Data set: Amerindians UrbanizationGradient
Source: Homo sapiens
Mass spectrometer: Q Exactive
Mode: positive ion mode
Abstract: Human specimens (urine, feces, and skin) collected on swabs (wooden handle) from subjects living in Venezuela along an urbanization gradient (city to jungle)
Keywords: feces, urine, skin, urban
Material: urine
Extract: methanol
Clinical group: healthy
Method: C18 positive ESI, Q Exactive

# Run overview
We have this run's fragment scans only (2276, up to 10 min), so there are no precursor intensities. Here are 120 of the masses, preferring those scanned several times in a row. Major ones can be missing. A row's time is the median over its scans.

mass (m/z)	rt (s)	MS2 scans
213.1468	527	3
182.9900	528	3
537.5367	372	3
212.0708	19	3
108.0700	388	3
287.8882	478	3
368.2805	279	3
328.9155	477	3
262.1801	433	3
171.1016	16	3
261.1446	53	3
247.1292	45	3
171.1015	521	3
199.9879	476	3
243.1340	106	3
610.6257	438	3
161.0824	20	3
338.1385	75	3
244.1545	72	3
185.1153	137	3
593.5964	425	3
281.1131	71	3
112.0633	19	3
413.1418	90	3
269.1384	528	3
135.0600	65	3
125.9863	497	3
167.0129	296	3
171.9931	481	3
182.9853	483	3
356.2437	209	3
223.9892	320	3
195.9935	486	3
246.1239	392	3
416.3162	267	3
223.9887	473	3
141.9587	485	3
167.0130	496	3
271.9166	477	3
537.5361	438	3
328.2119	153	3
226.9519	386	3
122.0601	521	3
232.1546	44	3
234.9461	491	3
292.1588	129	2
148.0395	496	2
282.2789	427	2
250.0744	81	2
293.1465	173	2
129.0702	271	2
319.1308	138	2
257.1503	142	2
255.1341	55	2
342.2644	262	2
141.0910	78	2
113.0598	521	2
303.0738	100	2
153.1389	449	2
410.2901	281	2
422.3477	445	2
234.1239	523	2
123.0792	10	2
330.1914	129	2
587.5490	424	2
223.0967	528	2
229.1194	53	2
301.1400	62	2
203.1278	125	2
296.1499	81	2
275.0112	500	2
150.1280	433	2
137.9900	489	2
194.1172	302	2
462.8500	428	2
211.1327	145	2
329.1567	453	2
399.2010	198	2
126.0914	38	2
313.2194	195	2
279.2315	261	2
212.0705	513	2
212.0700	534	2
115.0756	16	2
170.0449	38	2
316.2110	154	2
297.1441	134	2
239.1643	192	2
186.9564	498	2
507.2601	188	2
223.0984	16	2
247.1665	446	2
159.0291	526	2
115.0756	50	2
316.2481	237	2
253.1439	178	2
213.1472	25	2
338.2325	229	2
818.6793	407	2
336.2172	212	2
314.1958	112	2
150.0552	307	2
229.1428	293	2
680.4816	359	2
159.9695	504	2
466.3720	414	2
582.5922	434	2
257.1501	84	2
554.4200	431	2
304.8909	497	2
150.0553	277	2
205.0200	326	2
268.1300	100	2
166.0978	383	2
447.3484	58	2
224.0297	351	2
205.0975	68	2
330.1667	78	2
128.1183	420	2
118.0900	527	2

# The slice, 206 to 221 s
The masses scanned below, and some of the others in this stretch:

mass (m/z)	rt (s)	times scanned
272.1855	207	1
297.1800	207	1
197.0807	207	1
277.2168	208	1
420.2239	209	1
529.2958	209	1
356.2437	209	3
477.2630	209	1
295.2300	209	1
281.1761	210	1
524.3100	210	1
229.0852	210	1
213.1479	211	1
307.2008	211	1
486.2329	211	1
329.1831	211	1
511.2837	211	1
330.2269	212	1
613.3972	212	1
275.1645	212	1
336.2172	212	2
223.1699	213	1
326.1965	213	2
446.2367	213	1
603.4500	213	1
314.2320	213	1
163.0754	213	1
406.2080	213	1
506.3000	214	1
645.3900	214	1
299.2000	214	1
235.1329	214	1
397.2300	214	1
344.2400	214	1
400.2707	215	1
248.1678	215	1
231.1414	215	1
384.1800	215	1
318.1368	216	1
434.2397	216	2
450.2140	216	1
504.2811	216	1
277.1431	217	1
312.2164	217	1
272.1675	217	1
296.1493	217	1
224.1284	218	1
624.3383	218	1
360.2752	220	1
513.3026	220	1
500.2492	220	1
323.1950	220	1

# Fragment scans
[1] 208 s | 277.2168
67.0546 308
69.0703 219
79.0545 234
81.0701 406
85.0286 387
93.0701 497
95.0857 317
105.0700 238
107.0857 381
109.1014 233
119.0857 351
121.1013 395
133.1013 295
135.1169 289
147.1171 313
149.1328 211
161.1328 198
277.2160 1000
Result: Low-mass fragments fit 161.1328 C12H17+, 149.1328 C11H17+, 147.1171 C11H15+, 135.1169 C10H15+, 133.1013 C10H13+, 121.1013 C9H13+, 119.0857 C9H11+, 109.1014 C8H13+, 107.0857 C8H11+, 105.0700 C8H9+, 95.0857 C7H11+, 93.0701 C7H9+, 85.0286 C4H5O2+, 81.0701 C6H9+, 79.0545 C6H7+, 69.0703 C5H9+, 67.0546 C5H7+.

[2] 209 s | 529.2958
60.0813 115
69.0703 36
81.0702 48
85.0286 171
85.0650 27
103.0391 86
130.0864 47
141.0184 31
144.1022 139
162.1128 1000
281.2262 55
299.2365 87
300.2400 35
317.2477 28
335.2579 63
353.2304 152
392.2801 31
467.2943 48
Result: Formula candidates: C26H45N2O7S+, score 0.17. Low-mass fragments fit 162.1128 C7H16NO3+, 144.1022 C7H14NO2+, 103.0391 C4H7O3+, 85.0286 C4H5O2+, 60.0813 C3H10N+. Commonly read as 85.0286 (the acylcarnitine marker), though other structures fit.

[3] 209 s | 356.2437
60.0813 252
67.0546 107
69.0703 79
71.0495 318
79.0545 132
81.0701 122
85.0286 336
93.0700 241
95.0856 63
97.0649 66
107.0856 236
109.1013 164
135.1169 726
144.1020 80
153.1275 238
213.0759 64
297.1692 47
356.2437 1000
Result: CAR 12:2;O, C19H33NO5, [M+H]+; acylcarnitine by its class-specific fragments.
Assigned peaks: 60.0813 C3H10N+; 67.0546 C5H7+; 69.0703 C5H9+; 71.0495 C4H7O+; 79.0545 C6H7+; 81.0701 C6H9+; 85.0286 C4H5O2+; 93.0700 C7H9+; 95.0856 C7H11+; 97.0649 C6H9O+; 107.0856 C8H11+; 109.1013 C8H13+; 135.1169 C10H15+; 144.1020 C7H14NO2+; 153.1275 C10H17O+; 213.0759 C10H13O5+; 297.1692 C16H25O5+; 356.2437 C19H34NO5+ precursor

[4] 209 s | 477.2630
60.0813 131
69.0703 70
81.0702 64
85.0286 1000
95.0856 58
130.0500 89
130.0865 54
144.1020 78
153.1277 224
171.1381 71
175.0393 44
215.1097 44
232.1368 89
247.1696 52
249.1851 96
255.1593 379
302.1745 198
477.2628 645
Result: Ion C22H41N2O7S+, likely [M+H]+ of C22H40N2O7S; structure open. Estimated probability 0.83.
Assigned peaks: 60.0813 C3H10N+; 69.0703 C5H9+; 81.0702 C6H9+; 85.0286 C4H5O2+; 95.0856 C7H11+; 130.0500 C5H8NO3+; 130.0865 C6H12NO2+; 144.1020 C7H14NO2+; 153.1277 C10H17O+; 171.1381 C10H19O2+; 175.0393 C10H7O3+; 215.1097 C11H19O2S+; 232.1368 C11H22NO2S+; 247.1696 C16H23O2+; 249.1851 C16H25O2+; 255.1593 C14H23O4+; 477.2628 C22H41N2O7S+ precursor
Structure candidates for C22H40N2O7S [M+H]+, most likely first: CCCCCCCC(CC(=O)OC(CC(=O)[O-])C[N+](C)(C)C)SCC(NC(C)=O)C(=O)O (in silico): 13%; none of these: 87%

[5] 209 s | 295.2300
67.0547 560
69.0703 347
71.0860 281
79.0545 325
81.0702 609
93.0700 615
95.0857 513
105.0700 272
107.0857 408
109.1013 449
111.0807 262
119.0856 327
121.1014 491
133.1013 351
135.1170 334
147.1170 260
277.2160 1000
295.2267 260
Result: Low-mass fragments fit 95.0857 C7H11+, 93.0700 C7H9+, 81.0702 C6H9+, 79.0545 C6H7+, 71.0860 C5H11+, 69.0703 C5H9+, 67.0547 C5H7+.

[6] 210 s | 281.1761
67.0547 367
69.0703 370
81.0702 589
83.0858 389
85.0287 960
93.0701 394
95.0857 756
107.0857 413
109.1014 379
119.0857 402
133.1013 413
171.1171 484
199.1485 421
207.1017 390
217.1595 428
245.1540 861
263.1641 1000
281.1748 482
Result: Composition C16H25O4+; not identified further. Estimated probability 1.00.
Assigned peaks: 67.0547 C5H7+; 69.0703 C5H9+; 81.0702 C6H9+; 83.0858 C6H11+; 85.0287 C4H5O2+; 93.0701 C7H9+; 95.0857 C7H11+; 107.0857 C8H11+; 109.1014 C8H13+; 119.0857 C9H11+; 133.1013 C10H13+; 171.1171 C13H15+; 199.1485 C15H19+; 207.1017 C12H15O3+; 217.1595 C15H21O+; 245.1540 C16H21O2+; 263.1641 C16H23O3+; 281.1748 C16H25O4+ precursor

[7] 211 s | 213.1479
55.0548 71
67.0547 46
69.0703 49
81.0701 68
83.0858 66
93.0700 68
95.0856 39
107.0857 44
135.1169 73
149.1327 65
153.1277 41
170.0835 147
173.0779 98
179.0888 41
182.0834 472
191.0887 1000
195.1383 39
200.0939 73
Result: Composition C12H21O3+; not identified further. A better scan would help confirm this. Some main peaks are unassigned, so the spectrum may be mixed.

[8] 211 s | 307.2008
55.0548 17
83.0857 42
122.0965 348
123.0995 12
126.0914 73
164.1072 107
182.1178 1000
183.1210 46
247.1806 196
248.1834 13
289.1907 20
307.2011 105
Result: Tentative composition C17H27N2O3+. Estimated probability 0.51.
Assigned peaks: 83.0857 C6H11+; 122.0965 C8H12N+; 126.0914 C7H12NO+; 164.1072 C10H14NO+; 182.1178 C10H16NO2+; 247.1806 C15H23N2O+; 307.2011 C17H27N2O3+ precursor

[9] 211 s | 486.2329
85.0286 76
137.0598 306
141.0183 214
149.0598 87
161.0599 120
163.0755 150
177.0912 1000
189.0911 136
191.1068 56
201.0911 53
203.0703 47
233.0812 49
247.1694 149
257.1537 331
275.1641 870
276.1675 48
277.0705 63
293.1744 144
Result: Ion C23H36NO10+, likely [M+NH4]+ of C23H32O10; structure open. Estimated probability 0.98.
Assigned peaks: 85.0286 C4H5O2+; 137.0598 C8H9O2+; 141.0183 C6H5O4+; 149.0598 C9H9O2+; 161.0599 C10H9O2+; 163.0755 C10H11O2+; 177.0912 C11H13O2+; 189.0911 C12H13O2+; 191.1068 C12H15O2+; 201.0911 C13H13O2+; 203.0703 C12H11O3+; 233.0812 C13H13O4+; 247.1694 C16H23O2+; 257.1537 C17H21O2+; 275.1641 C17H23O3+; 293.1744 C17H25O4+

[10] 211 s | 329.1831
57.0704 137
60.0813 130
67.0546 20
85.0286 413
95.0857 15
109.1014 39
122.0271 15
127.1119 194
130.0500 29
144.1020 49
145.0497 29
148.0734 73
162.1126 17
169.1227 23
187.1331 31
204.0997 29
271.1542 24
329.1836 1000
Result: Low-mass fragments fit 169.1227 C10H17O2+, 144.1020 C7H14NO2+, 130.0500 C5H8NO3+, 127.1119 C8H15O+, 109.1014 C8H13+, 85.0286 C4H5O2+, 60.0813 C3H10N+, 57.0704 C4H9+. Commonly read as 85.0286 (the acylcarnitine marker), though other structures fit.

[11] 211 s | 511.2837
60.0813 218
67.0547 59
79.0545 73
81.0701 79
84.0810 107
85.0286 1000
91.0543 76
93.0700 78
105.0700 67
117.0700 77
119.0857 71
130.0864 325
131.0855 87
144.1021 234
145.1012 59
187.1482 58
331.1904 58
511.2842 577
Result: Formula candidates: C26H43N2O6S+, score 0.50. Low-mass fragments fit 145.1012 C11H13+, 144.1021 C7H14NO2+, 131.0855 C10H11+, 130.0864 C6H12NO2+, 119.0857 C9H11+, 117.0700 C9H9+, 105.0700 C8H9+, 93.0700 C7H9+, 91.0543 C7H7+, 85.0286 C4H5O2+, 84.0810 C5H10N+, 81.0701 C6H9+, 79.0545 C6H7+, 67.0547 C5H7+, 60.0813 C3H10N+. Commonly read as 85.0286 (the acylcarnitine marker), though other structures fit.

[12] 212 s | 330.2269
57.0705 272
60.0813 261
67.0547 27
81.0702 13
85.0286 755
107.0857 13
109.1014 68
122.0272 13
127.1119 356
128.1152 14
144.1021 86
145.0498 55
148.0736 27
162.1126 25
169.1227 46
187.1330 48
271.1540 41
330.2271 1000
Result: CAR 10:1;O, C17H31NO5, [M+H]+; acylcarnitine by its class-specific fragments.
Assigned peaks: 57.0705 C4H9+; 60.0813 C3H10N+; 85.0286 C4H5O2+; 109.1014 C8H13+; 127.1119 C8H15O+; 144.1021 C7H14NO2+; 145.0498 C6H9O4+; 169.1227 C10H17O2+; 187.1330 C10H19O3+; 271.1540 C14H23O5+; 330.2271 C17H32NO5+ precursor

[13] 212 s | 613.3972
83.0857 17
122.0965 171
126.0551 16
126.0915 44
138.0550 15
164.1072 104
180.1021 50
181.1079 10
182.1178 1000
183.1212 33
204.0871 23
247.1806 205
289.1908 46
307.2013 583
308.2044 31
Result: Possibly a dimer of the ion at 307.2013. Formula candidates: C34H53N4O6+, score 0.09. Low-mass fragments fit 164.1072 C10H14NO+, 122.0965 C8H12N+.

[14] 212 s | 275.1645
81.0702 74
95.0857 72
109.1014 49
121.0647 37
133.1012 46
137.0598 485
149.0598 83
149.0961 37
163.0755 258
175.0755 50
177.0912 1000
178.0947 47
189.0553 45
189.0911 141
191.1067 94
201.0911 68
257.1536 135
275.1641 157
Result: Composition C17H23O3+; not identified further. Estimated probability 1.00.
Assigned peaks: 81.0702 C6H9+; 95.0857 C7H11+; 109.1014 C8H13+; 133.1012 C10H13+; 137.0598 C8H9O2+; 149.0598 C9H9O2+; 163.0755 C10H11O2+; 175.0755 C11H11O2+; 177.0912 C11H13O2+; 189.0553 C11H9O3+; 189.0911 C12H13O2+; 191.1067 C12H15O2+; 201.0911 C13H13O2+; 257.1536 C17H21O2+; 275.1641 C17H23O3+ precursor

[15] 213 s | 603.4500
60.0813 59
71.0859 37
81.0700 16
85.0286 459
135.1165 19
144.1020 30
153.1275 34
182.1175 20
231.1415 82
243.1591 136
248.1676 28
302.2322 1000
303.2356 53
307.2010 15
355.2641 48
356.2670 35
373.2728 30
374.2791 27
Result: Low-mass fragments fit 85.0286 C4H5O2+, 60.0813 C3H10N+. Commonly read as 85.0286 (the acylcarnitine marker), though other structures fit.

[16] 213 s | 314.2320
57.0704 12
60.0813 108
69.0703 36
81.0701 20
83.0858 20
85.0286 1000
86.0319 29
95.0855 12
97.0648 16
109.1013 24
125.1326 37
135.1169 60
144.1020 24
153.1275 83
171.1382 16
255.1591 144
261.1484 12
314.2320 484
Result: [M]+ of CAR 10:1, C17H32NO4; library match, given at the level the spectrum supports. Belongs to acylcarnitine.
Assigned peaks: 60.0813 C3H10N+; 85.0286 C4H5O2+; 135.1169 C10H15+; 153.1275 C10H17O+; 255.1591 C14H23O4+; 314.2320 C17H32NO4+ precursor

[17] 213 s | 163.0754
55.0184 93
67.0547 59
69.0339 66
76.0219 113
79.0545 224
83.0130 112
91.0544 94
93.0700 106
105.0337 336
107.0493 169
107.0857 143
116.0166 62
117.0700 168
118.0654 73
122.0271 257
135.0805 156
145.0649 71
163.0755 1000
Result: Composition C10H11O2+; not identified further. Estimated probability 1.00.
Assigned peaks: 55.0184 C3H3O+; 67.0547 C5H7+; 69.0339 C4H5O+; 79.0545 C6H7+; 83.0130 C4H3O2+; 91.0544 C7H7+; 93.0700 C7H9+; 105.0337 C7H5O+; 107.0493 C7H7O+; 107.0857 C8H11+; 117.0700 C9H9+; 135.0805 C9H11O+; 145.0649 C10H9O+; 163.0755 C10H11O2+ precursor

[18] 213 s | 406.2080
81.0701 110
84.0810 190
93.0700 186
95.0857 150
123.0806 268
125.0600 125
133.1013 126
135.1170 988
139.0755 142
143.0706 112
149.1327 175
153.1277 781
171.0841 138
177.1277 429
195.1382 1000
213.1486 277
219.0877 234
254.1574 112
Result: Ion C18H32NO9+, likely [M+NH4]+ of C18H28O9; structure open. Estimated probability 0.98.
Assigned peaks: 81.0701 C6H9+; 93.0700 C7H9+; 95.0857 C7H11+; 123.0806 C8H11O+; 125.0600 C7H9O2+; 133.1013 C10H13+; 135.1170 C10H15+; 139.0755 C8H11O2+; 143.0706 C7H11O3+; 149.1327 C11H17+; 153.1277 C10H17O+; 177.1277 C12H17O+; 195.1382 C12H19O2+; 213.1486 C12H21O3+; 219.0877 C9H15O6+

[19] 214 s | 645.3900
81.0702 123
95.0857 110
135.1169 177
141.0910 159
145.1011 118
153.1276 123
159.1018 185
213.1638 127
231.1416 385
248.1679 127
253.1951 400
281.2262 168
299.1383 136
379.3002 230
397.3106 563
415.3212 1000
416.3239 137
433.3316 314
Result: Low-mass fragments fit 159.1018 C8H15O3+, 153.1276 C10H17O+, 145.1011 C11H13+, 135.1169 C10H15+, 95.0857 C7H11+, 81.0702 C6H9+.

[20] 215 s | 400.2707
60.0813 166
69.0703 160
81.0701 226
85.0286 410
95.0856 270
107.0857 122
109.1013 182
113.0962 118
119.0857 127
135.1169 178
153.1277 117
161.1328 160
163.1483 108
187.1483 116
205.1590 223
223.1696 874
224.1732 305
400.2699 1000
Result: Level 3: CAR 14:2;O2 | C21H37NO6 | [M+H]+.
Assigned peaks: 60.0813 C3H10N+; 69.0703 C5H9+; 81.0701 C6H9+; 85.0286 C4H5O2+; 95.0856 C7H11+; 107.0857 C8H11+; 109.1013 C8H13+; 113.0962 C7H13O+; 119.0857 C9H11+; 135.1169 C10H15+; 153.1277 C10H17O+; 161.1328 C12H17+; 163.1483 C12H19+; 187.1483 C14H19+; 205.1590 C14H21O+; 223.1696 C14H23O2+; 400.2699 C21H38NO6+ precursor

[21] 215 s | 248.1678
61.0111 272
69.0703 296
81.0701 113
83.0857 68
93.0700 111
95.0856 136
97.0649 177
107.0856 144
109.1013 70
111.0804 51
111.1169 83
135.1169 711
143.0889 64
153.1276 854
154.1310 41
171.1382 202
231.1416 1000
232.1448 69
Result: Composition C12H26NO2S+; not identified further. Estimated probability 0.98.
Assigned peaks: 61.0111 C2H5S+; 69.0703 C5H9+; 81.0701 C6H9+; 83.0857 C6H11+; 93.0700 C7H9+; 95.0856 C7H11+; 97.0649 C6H9O+; 107.0856 C8H11+; 109.1013 C8H13+; 111.0804 C7H11O+; 111.1169 C8H15+; 135.1169 C10H15+; 143.0889 C8H15S+; 153.1276 C10H17O+; 171.1382 C10H19O2+; 231.1416 C12H23O2S+

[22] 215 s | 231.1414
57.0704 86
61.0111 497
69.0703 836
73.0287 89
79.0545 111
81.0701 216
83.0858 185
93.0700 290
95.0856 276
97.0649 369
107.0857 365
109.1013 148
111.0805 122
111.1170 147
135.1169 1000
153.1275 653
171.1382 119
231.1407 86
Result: Composition C12H23O2S+; not identified further. Estimated probability 0.99.
Assigned peaks: 57.0704 C4H9+; 61.0111 C2H5S+; 69.0703 C5H9+; 73.0287 C3H5O2+; 79.0545 C6H7+; 81.0701 C6H9+; 83.0858 C6H11+; 93.0700 C7H9+; 95.0856 C7H11+; 97.0649 C6H9O+; 107.0857 C8H11+; 109.1013 C8H13+; 111.0805 C7H11O+; 111.1170 C8H15+; 135.1169 C10H15+; 153.1275 C10H17O+; 171.1382 C10H19O2+; 231.1407 C12H23O2S+ precursor

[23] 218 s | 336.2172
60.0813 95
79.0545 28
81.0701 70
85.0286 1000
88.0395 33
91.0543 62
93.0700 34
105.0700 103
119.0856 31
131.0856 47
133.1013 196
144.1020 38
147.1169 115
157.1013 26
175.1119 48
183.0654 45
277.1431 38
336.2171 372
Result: Composition C19H30NO4+; not identified further. Estimated probability 1.00. Likely class: Fatty Acyls.
Assigned peaks: 60.0813 C3H10N+; 81.0701 C6H9+; 85.0286 C4H5O2+; 91.0543 C7H7+; 105.0700 C8H9+; 131.0856 C10H11+; 133.1013 C10H13+; 147.1169 C11H15+; 175.1119 C12H15O+; 183.0654 C9H11O4+; 336.2171 C19H30NO4+ precursor

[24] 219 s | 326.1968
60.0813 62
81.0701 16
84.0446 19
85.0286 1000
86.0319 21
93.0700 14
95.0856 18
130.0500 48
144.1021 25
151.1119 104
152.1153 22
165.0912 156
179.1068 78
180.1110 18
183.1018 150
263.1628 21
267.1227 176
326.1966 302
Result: Lipid: CAR 10:3;O (C17H27NO5, [M+H]+).
Assigned peaks: 60.0813 C3H10N+; 85.0286 C4H5O2+; 130.0500 C5H8NO3+; 151.1119 C10H15O+; 165.0912 C10H13O2+; 179.1068 C11H15O2+; 183.1018 C10H15O3+; 267.1227 C14H19O5+; 326.1966 C17H28NO5+ precursor

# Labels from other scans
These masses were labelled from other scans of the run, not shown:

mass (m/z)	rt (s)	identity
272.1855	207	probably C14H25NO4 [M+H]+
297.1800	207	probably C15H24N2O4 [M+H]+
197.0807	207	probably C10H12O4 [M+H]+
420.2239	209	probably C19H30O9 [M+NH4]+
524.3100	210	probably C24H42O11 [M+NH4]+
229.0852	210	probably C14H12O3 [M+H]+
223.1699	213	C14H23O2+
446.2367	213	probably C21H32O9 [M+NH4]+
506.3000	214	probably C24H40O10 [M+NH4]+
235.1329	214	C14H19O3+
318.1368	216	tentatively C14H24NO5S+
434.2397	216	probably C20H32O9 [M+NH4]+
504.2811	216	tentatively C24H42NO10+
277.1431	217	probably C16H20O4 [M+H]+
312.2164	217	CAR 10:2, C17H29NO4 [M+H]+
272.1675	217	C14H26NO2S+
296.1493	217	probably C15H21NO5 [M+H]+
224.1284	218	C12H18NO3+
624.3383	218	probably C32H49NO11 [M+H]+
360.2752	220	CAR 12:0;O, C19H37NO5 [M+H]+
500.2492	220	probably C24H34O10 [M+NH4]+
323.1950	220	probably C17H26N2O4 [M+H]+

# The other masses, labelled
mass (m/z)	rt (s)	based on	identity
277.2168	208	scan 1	unknown
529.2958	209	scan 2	unknown
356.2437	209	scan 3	CAR 12:2;O, C19H33NO5 [M+H]+
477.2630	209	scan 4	probably C22H40N2O7S [M+H]+
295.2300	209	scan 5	unknown
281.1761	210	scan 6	C16H25O4+
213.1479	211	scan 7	probably C12H21O3+ (the spectrum may be mixed)
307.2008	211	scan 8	tentatively C17H27N2O3+
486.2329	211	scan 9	probably C23H32O10 [M+NH4]+
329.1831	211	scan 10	unknown
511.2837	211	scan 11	unknown
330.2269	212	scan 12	CAR 10:1;O, C17H31NO5 [M+H]+
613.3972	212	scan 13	unknown
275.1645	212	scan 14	C17H23O3+
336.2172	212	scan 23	C19H30NO4+
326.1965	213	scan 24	CAR 10:3;O, C17H27NO5 [M+H]+
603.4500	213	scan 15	unknown
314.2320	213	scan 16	putatively CAR 10:1, C17H32NO4 [M]+
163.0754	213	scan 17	C10H11O2+
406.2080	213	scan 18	probably C18H28O9 [M+NH4]+
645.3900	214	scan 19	unknown
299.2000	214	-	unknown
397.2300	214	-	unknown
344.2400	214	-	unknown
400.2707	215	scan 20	CAR 14:2;O2, C21H37NO6 [M+H]+
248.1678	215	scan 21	C12H26NO2S+
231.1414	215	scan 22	C12H23O2S+
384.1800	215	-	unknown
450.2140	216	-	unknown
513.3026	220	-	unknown